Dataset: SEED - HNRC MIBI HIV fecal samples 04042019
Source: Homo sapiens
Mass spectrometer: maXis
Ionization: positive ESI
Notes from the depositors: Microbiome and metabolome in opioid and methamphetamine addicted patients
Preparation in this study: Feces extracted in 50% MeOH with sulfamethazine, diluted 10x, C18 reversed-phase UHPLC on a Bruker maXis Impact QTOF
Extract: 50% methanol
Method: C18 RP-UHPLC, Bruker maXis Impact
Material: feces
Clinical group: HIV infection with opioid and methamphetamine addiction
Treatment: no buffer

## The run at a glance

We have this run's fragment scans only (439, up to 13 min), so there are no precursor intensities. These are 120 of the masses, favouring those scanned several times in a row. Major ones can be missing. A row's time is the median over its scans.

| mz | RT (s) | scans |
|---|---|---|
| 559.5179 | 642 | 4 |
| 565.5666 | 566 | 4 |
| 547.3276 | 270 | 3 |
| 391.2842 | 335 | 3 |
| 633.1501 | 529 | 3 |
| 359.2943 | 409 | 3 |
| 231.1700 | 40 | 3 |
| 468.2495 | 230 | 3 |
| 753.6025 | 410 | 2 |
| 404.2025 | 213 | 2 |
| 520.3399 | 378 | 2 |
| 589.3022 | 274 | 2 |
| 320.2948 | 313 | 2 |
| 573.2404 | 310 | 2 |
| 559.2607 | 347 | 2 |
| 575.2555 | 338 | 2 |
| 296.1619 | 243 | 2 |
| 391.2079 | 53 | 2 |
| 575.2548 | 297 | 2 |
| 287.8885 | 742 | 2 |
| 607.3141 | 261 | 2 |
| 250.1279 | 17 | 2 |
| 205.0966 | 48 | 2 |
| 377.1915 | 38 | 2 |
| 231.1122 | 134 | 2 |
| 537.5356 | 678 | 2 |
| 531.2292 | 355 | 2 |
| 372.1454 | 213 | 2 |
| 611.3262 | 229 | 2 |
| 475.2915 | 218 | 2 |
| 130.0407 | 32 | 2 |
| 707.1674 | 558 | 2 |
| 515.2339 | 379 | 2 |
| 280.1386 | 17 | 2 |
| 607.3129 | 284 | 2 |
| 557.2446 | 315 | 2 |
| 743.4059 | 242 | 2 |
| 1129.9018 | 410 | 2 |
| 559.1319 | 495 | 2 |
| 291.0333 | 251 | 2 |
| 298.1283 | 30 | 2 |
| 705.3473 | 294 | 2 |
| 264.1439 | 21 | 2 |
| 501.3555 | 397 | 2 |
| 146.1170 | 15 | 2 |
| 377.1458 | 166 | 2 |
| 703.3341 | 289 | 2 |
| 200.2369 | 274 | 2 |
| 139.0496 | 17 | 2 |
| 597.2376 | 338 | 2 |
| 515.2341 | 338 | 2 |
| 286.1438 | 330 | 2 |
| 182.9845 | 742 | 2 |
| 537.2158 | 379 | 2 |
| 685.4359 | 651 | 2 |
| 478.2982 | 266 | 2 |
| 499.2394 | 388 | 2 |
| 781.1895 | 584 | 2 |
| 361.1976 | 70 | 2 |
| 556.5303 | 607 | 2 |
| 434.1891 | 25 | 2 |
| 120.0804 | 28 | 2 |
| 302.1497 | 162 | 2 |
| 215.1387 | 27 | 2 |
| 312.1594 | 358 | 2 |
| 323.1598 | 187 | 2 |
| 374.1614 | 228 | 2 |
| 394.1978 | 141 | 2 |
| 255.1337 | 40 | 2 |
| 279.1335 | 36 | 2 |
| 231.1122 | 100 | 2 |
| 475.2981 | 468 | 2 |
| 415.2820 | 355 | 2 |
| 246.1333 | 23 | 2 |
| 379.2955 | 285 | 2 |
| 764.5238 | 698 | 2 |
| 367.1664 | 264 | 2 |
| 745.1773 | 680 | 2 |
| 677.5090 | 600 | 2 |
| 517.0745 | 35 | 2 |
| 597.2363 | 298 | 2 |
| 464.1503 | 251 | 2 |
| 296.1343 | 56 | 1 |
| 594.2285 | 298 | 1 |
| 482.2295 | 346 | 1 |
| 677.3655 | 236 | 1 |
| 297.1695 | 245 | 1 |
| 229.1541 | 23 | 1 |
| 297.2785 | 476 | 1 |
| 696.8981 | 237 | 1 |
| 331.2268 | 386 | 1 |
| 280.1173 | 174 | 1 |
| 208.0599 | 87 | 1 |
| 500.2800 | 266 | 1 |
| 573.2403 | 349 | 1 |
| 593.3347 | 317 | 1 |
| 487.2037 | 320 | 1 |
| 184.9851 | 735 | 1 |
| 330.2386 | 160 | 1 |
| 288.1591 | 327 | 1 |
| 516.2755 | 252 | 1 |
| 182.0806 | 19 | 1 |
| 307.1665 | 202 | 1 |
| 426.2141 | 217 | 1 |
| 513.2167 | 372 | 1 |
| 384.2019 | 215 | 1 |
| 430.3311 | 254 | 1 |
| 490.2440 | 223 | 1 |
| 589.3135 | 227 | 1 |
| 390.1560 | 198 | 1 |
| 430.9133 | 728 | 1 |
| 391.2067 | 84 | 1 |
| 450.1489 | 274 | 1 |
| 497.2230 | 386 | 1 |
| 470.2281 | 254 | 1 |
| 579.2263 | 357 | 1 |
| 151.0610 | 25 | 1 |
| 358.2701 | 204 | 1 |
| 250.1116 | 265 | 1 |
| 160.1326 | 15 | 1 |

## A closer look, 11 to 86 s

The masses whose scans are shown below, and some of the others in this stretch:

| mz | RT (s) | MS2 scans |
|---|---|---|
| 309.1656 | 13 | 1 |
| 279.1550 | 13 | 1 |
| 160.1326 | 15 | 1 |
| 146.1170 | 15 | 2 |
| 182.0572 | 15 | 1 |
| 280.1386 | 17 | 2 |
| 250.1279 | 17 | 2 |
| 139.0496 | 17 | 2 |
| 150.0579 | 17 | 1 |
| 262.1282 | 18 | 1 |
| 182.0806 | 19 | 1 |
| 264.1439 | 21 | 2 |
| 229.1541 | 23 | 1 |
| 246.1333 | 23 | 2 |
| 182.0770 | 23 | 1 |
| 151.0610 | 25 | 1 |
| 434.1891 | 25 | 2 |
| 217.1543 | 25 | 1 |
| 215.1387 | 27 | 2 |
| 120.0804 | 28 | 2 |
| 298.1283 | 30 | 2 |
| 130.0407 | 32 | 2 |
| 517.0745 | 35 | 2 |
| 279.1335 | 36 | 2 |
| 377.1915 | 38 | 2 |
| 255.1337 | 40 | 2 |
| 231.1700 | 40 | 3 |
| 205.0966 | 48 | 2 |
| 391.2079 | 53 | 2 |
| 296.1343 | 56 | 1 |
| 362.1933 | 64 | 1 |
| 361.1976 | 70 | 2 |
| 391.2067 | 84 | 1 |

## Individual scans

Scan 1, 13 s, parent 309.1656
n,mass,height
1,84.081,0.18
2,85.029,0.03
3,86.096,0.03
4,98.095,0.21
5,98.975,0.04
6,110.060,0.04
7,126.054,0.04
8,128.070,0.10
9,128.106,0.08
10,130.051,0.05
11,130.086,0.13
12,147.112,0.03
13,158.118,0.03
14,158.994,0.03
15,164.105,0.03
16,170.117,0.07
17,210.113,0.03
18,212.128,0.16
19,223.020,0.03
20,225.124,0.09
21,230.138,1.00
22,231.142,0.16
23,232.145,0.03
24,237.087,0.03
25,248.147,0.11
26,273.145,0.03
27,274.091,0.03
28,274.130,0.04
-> Likely fructosyl-lysine, NC(CCCCNCC(=O)C(O)C(O)C(O)CO)C(=O)O (C12H24N2O7, [M+H]+). This scan alone may not settle the call.
Chance of each structure for C12H24N2O7 [M+H]+:
fructosyl-lysine, NC(CCCCNCC(=O)C(O)C(O)C(O)CO)C(=O)O: 73%
none of these: 27%
Assigned peaks:
84.081 = C5H10N+
98.095 = C6H12N+
110.060 = C6H8NO+
126.054 = C6H8NO2+
128.070 = C6H10NO2+
128.106 = C7H14NO+
130.086 = C6H12NO2+ from *CCCCC(N)C(=O)O
170.117 = C9H16NO2+
212.128 = C11H18NO3+
230.138 = C11H20NO4+ loss of CH5NO3

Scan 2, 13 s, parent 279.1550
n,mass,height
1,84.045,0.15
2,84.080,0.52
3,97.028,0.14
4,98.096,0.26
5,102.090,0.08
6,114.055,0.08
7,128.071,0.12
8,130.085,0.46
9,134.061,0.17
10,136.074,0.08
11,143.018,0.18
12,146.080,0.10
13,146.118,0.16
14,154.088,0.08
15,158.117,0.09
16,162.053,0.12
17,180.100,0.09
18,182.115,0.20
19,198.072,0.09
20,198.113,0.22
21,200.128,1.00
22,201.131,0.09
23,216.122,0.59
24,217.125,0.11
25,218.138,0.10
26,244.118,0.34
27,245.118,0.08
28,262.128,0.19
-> Best ion formula, uncertain: C11H23N2O6+. Class: Carboxylic acids and derivatives.
Assigned peaks:
84.045 = C4H6NO+
84.080 = C5H10N+
97.028 = C5H5O2+
98.096 = C6H12N+
114.055 = C5H8NO2+
128.071 = C6H10NO2+
130.085 = C6H12NO2+
136.074 = C8H10NO+
146.118 = C7H16NO2+
158.117 = C8H16NO2+
198.113 = C10H16NO3+
200.128 = C10H18NO3+ loss of CH5NO3
216.122 = C10H18NO4+ loss of CH5NO2
218.138 = C10H20NO4+ loss of CH3NO2
262.128 = C11H20NO6+ loss of NH3

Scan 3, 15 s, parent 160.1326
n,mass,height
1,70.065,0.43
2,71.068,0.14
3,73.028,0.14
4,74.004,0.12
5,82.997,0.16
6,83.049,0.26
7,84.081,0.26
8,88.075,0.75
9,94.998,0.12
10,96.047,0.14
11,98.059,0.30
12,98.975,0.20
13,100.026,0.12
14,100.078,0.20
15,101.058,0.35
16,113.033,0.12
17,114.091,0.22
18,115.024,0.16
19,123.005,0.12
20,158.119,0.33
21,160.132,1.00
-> Best ion formula, uncertain: C8H18NO2+.
Assigned peaks:
70.065 = C4H8N+ loss of C4H10O2
73.028 = C3H5O2+ loss of C5H13N
83.049 = C5H7O+
84.081 = C5H10N+ loss of C3H8O2
88.075 = C4H10NO+ loss of C4H8O
98.059 = C5H8NO+
114.091 = C6H12NO+ loss of C2H6O
160.132 = C8H18NO2+ (precursor)

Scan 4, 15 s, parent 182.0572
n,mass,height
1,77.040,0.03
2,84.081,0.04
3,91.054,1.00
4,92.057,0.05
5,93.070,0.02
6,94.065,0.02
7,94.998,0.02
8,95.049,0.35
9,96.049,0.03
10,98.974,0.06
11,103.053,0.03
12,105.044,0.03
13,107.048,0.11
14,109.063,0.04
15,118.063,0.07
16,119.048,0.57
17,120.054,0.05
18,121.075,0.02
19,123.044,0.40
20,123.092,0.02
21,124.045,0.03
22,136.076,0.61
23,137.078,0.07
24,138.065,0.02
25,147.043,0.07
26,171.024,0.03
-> By mass alone: 123.044 C7H7O2+, 91.054 C7H7+. No formula scored well. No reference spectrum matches.

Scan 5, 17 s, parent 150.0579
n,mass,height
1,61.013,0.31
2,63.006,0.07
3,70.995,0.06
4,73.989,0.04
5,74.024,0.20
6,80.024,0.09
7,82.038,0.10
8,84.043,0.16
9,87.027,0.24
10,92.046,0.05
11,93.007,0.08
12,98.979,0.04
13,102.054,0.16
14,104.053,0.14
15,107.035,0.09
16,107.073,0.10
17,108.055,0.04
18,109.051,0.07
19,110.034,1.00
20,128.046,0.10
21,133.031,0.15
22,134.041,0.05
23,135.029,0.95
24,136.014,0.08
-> The ion is C5H12NO2S+. Some main peaks are unassigned, so the spectrum may be mixed.

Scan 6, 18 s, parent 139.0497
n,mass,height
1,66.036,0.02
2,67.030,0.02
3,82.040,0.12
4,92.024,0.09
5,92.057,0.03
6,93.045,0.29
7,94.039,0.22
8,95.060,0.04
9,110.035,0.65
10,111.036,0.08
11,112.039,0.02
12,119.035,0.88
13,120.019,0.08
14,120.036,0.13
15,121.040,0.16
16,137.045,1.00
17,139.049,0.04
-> The ion is C6H7N2O2+. This scan alone may not settle the call. Some main peaks are unassigned, so the spectrum may be mixed.

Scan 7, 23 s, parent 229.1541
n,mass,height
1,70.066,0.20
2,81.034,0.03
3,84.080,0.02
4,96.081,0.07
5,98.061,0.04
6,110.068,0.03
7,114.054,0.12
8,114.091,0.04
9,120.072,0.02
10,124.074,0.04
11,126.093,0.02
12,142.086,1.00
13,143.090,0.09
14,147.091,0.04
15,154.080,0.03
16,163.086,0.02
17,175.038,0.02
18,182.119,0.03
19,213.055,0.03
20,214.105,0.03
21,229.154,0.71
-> The ion is C11H21N2O3+. This scan alone may not settle the call.
Chance of each structure for C11H20N2O3 [M]+:
Tmap, CC(C(=O)N1CCCC1C(=O)[O-])[N+](C)(C)C: 25%
none of these: 75%
Assigned peaks:
96.081 = C6H10N+
114.054 = C5H8NO2+
142.086 = C7H12NO2+ loss of C4H9NO
147.091 = C9H11N2+
229.154 = C11H21N2O3+ (precursor)

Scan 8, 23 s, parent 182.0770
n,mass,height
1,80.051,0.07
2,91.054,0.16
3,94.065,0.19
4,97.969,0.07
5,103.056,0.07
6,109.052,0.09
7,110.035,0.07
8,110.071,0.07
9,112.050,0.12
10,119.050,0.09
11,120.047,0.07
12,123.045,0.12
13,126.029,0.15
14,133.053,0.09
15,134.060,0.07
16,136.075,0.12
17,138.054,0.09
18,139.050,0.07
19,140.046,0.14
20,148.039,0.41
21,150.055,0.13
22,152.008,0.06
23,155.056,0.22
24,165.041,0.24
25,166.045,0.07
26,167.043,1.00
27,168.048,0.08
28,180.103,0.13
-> No formula scored well. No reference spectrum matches.

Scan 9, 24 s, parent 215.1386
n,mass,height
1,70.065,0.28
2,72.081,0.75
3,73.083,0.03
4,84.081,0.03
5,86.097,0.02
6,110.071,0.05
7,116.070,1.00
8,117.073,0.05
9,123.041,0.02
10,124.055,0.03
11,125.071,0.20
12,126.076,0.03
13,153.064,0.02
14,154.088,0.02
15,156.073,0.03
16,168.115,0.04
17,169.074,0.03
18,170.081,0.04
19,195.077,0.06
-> Putatively Valylproline (C10H18N2O3, [M+H]+): C1(C(=O)O)CCCN1C(=O)C(N)C(C)C.
Assigned peaks:
70.065 = C4H8N+ pyrrolinium (proline/pyrrolidine immonium)
72.081 = C4H10N+ valine immonium
84.081 = C5H10N+
86.097 = C5H12N+
116.070 = C5H10NO2+ from *N1CCCC1C(=O)O
125.071 = C6H9N2O+ loss of C4H10O2
170.081 = C8H12NO3+ loss of C2H7N

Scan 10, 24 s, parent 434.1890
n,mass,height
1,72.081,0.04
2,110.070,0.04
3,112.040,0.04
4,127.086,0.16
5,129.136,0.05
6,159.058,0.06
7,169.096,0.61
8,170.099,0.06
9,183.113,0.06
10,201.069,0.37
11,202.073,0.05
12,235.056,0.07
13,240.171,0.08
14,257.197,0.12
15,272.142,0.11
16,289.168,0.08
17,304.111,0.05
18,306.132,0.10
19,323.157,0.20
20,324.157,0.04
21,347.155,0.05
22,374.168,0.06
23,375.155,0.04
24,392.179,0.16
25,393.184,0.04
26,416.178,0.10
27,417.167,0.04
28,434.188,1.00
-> C17H32N5O4S2+; most likely C17H31N5O4S2 as [M+H]+. No structure assigned. Class: Carboxylic acids and derivatives.
Assigned peaks:
72.081 = C4H10N+
110.070 = C5H8N3+
112.040 = C5H6NO2+
127.086 = C6H11N2O+
159.058 = C6H11N2OS+
169.096 = C8H13N2O2+
183.113 = C9H15N2O2+
240.171 = C12H22N3O2+
257.197 = C12H25N4O2+
272.142 = C12H22N3O2S+
289.168 = C12H25N4O2S+
304.111 = C15H18N3O2S+
347.155 = C14H27N4O2S2+ loss of C3H5NO2
416.178 = C17H30N5O3S2+ loss of H2O
434.188 = C17H32N5O4S2+ (precursor)

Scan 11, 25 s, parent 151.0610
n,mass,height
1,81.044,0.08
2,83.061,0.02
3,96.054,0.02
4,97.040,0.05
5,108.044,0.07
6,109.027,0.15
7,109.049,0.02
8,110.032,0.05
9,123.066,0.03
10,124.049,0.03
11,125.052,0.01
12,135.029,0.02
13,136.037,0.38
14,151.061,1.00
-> C6H7N4O+; most likely C6H6N4O as [M+H]+. No structure assigned.
Chance of each structure for C6H6N4O [M+H]+:
8-methoxy-7H-purine, COc1nc2ncncc2[nH]1: 6%
6-methoxy-9H-purine, COc1ncnc2[nH]cnc12: 4%
none of these: 90%
Assigned peaks:
81.044 = C4H5N2+ loss of C2H2N2O
97.040 = C4H5N2O+ loss of C2H2N2
109.027 = C4H3N3O+•
123.066 = C5H7N4+ loss of CO
135.029 = C5H3N4O+ loss of CH4
136.037 = C5H4N4O+•
151.061 = C6H7N4O+ (precursor)

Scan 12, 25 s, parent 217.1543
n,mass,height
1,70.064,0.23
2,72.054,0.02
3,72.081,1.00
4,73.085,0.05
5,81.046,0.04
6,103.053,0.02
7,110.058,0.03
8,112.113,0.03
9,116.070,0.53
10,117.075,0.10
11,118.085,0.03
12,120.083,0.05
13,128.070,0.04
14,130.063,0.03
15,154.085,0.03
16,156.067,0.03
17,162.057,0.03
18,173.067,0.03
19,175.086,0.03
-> C10H21N2O3+; most likely C10H20N2O3 as [M+H]+. No structure assigned. This scan alone may not settle the call.
Assigned peaks:
70.064 = C4H8N+
72.081 = C4H10N+
116.070 = C5H10NO2+

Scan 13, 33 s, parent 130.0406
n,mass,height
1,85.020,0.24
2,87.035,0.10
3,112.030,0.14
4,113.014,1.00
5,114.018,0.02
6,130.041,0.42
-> Likely 5-Fluorocytosine, Nc1[nH]c(=O)ncc1F (C4H4FN3O, [M+H]+). Class: Diazines.
Chance of each structure for C4H4FN3O [M+H]+:
5-Fluorocytosine, Nc1[nH]c(=O)ncc1F: 74%
none of these: 26%
Assigned peaks:
85.020 = C3H2FN2+ loss of CH3NO
87.035 = C3H4FN2+ loss of HNCO
112.030 = C4H3FN3+ loss of H2O
113.014 = C4H2FN2O+ loss of NH3
130.041 = C4H5FN3O+ (precursor)

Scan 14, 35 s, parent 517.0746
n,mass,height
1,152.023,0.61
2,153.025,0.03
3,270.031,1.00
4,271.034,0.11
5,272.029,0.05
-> Best ion formula, uncertain: C16H20F2N6NaO6S2+. Class: Nucleoside and nucleotide analogues.

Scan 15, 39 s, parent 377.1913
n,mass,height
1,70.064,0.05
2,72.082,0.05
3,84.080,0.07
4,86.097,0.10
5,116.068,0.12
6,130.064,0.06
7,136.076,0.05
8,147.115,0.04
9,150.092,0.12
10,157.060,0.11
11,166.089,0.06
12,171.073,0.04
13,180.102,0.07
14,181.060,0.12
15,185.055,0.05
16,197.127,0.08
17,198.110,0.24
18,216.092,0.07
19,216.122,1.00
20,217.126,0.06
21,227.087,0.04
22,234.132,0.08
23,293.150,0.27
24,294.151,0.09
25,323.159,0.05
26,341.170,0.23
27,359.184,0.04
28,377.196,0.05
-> C16H29N2O8+; most likely C16H28N2O8 as [M+H]+. No structure assigned. Class: Carboxylic acids and derivatives.
Chance of each structure for C16H28N2O8 [M+H]+:
CC(C)C(NCC(=O)C(O)C(O)C(O)CO)C(=O)N1CCCC1C(=O)O (in silico): 12%
none of these: 88%
Assigned peaks:
70.064 = C4H8N+
84.080 = C5H10N+
86.097 = C5H12N+
150.092 = C9H12NO+
157.060 = C6H9N2O3+
180.102 = C10H14NO2+
181.060 = C8H9N2O3+
185.055 = C7H9N2O4+
197.127 = C10H17N2O2+
216.122 = C10H18NO4+
227.087 = C6H15N2O7+
293.150 = C15H21N2O4+
323.159 = C16H23N2O5+ loss of 3 H2O
341.170 = C16H25N2O6+ loss of 2 H2O

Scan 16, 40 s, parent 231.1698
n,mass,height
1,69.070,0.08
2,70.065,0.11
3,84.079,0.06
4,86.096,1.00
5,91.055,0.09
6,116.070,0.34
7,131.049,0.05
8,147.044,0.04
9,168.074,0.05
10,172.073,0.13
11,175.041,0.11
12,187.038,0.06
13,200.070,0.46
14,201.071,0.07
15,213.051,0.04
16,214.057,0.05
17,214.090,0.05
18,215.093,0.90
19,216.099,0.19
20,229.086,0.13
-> The ion is C11H23N2O3+. This scan alone may not settle the call.

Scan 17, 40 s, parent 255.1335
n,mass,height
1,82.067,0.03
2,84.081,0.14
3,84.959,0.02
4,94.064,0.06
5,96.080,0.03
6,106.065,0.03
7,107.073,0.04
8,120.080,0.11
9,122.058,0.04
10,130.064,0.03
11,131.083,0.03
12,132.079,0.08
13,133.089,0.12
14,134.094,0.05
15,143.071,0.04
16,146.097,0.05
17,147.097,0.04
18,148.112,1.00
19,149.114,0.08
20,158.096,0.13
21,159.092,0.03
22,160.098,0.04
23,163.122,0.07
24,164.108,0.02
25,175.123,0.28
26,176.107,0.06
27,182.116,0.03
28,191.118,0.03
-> C12H19N2O4+; most likely C12H18N2O4 as [M+H]+. No structure assigned.
Assigned peaks:
84.081 = C5H10N+
94.064 = C6H8N+
120.080 = C8H10N+
133.089 = C9H11N+•
148.112 = C10H14N+
158.096 = C11H12N+
163.122 = C10H15N2+ loss of C2H4O4
175.123 = C11H15N2+ loss of CH4O4
176.107 = C11H14NO+ loss of CH5NO3

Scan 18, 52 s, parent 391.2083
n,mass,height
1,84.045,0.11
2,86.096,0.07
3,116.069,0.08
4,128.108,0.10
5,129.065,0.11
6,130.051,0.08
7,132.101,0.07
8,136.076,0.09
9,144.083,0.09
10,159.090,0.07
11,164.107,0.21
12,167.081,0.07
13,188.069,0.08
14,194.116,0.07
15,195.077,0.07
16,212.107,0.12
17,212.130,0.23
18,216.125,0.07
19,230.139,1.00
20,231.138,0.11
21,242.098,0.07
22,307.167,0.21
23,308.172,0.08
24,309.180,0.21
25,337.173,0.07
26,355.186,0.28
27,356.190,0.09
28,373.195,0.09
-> C17H31N2O8+; most likely C17H30N2O8 as [M+H]+. No structure assigned. Class: Carboxylic acids and derivatives.
Chance of each structure for C17H30N2O8 [M+H]+:
CC(C)CC(NCC(=O)C(O)C(O)C(O)CO)C(=O)N1CCCC1C(=O)O (in silico): 15%
none of these: 85%
Assigned peaks:
84.045 = C4H6NO+
86.096 = C5H12N+
116.069 = C5H10NO2+
128.108 = C7H14NO+
129.065 = C5H9N2O2+
132.101 = C6H14NO2+
136.076 = C8H10NO+
164.107 = C10H14NO+
167.081 = C8H11N2O2+
194.116 = C11H16NO2+
212.107 = C14H14NO+
212.130 = C14H16N2+•
230.139 = C11H20NO4+
231.138 = C15H19O2+
309.180 = C16H25N2O4+
355.186 = C17H27N2O6+ loss of 2 H2O
373.195 = C17H29N2O7+ loss of H2O

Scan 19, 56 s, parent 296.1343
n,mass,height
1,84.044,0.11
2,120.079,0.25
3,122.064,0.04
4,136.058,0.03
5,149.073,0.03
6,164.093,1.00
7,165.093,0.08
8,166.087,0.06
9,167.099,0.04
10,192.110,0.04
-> Mass differences fit C5H8O4 to 164.093. By mass alone: 164.093 C7H10N5+, 84.044 C4H6NO+. Candidate ion formulas, none certain: C12H18N5O4+ 0.21. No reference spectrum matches.

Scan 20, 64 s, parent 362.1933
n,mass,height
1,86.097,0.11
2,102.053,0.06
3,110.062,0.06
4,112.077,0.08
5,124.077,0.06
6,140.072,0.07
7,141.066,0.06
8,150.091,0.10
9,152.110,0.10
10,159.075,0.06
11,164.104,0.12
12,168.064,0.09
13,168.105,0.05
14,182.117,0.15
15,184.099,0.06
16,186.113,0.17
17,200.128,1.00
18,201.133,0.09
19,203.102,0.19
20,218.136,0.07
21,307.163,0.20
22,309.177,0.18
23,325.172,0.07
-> By mass alone: 159.075 C6H11N2O3+, 150.091 C9H12NO+, 86.097 C5H12N+. No formula scored well. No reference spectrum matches.

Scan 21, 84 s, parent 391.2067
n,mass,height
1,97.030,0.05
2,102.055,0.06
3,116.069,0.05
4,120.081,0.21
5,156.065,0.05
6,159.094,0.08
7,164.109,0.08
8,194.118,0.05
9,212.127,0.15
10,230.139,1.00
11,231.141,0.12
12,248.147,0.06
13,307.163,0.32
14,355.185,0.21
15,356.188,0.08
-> C17H31N2O8+; most likely C17H30N2O8 as [M+H]+. No structure assigned. Class: Carboxylic acids and derivatives.
Chance of each structure for C17H30N2O8 [M+H]+:
CC(C)CC(NCC(=O)C(O)C(O)C(O)CO)C(=O)N1CCCC1C(=O)O (in silico): 17%
CCC(C)C(NCC(=O)C(O)C(O)C(O)CO)C(=O)N1CCCC1C(=O)O (in silico): 3%
none of these: 80%
Assigned peaks:
102.055 = C4H8NO2+
120.081 = C8H10N+
156.065 = C7H10NO3+
212.127 = C11H18NO3+
230.139 = C11H20NO4+
307.163 = C16H23N2O4+
355.185 = C17H27N2O6+ loss of 2 H2O

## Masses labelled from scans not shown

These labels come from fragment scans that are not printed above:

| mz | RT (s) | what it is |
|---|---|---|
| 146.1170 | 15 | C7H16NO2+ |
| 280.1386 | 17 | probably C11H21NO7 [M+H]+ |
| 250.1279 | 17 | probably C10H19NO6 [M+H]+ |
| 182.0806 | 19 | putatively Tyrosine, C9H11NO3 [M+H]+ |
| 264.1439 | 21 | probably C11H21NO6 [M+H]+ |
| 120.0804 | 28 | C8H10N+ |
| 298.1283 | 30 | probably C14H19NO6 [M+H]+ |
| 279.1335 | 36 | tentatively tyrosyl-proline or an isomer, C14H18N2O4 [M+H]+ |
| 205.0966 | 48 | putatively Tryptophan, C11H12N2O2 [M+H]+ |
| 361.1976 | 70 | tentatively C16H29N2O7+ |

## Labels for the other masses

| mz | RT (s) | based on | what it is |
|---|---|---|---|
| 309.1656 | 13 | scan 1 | likely fructosyl-lysine, C12H24N2O7 [M+H]+ |
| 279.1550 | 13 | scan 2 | tentatively C11H23N2O6+ |
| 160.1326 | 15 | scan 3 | tentatively C8H18NO2+ |
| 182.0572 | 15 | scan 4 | unlabelled |
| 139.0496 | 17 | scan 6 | probably C6H7N2O2+ (the spectrum may be mixed) |
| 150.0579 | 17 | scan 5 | probably C5H12NO2S+ (the spectrum may be mixed) |
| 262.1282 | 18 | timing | probably [M+H-H2O]+ of the molecule that gives 280.1386 (C11H21NO7) |
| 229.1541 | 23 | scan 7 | probably C11H21N2O3+ |
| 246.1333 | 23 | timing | probably [M+H-H2O]+ of the molecule that gives 264.1439 (C11H21NO6) |
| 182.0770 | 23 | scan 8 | unlabelled |
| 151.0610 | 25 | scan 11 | probably C6H6N4O [M+H]+ |
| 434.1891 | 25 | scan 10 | probably C17H31N5O4S2 [M+H]+ |
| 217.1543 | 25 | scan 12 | probably C10H20N2O3 [M+H]+ |
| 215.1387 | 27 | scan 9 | putatively Valylproline, C10H18N2O3 [M+H]+ |
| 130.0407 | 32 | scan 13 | likely 5-Fluorocytosine, C4H4FN3O [M+H]+ |
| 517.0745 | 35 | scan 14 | tentatively C16H20F2N6NaO6S2+ |
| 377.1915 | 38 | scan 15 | probably C16H28N2O8 [M+H]+ |
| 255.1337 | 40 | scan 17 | probably C12H18N2O4 [M+H]+ |
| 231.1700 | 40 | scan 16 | probably C11H23N2O3+ |
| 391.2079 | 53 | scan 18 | probably C17H30N2O8 [M+H]+ |
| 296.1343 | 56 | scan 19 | unlabelled |
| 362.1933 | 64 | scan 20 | unlabelled |
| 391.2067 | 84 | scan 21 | probably C17H30N2O8 [M+H]+ |

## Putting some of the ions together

- At 17 s, 2 masses probably come from one molecule, C11H21NO7: 280.1386 [M+H]+ and 262.1282 [M+H-H2O]+.
- At 21 s, 2 masses probably come from one molecule, C11H21NO6: 264.1439 [M+H]+ and 246.1333 [M+H-H2O]+.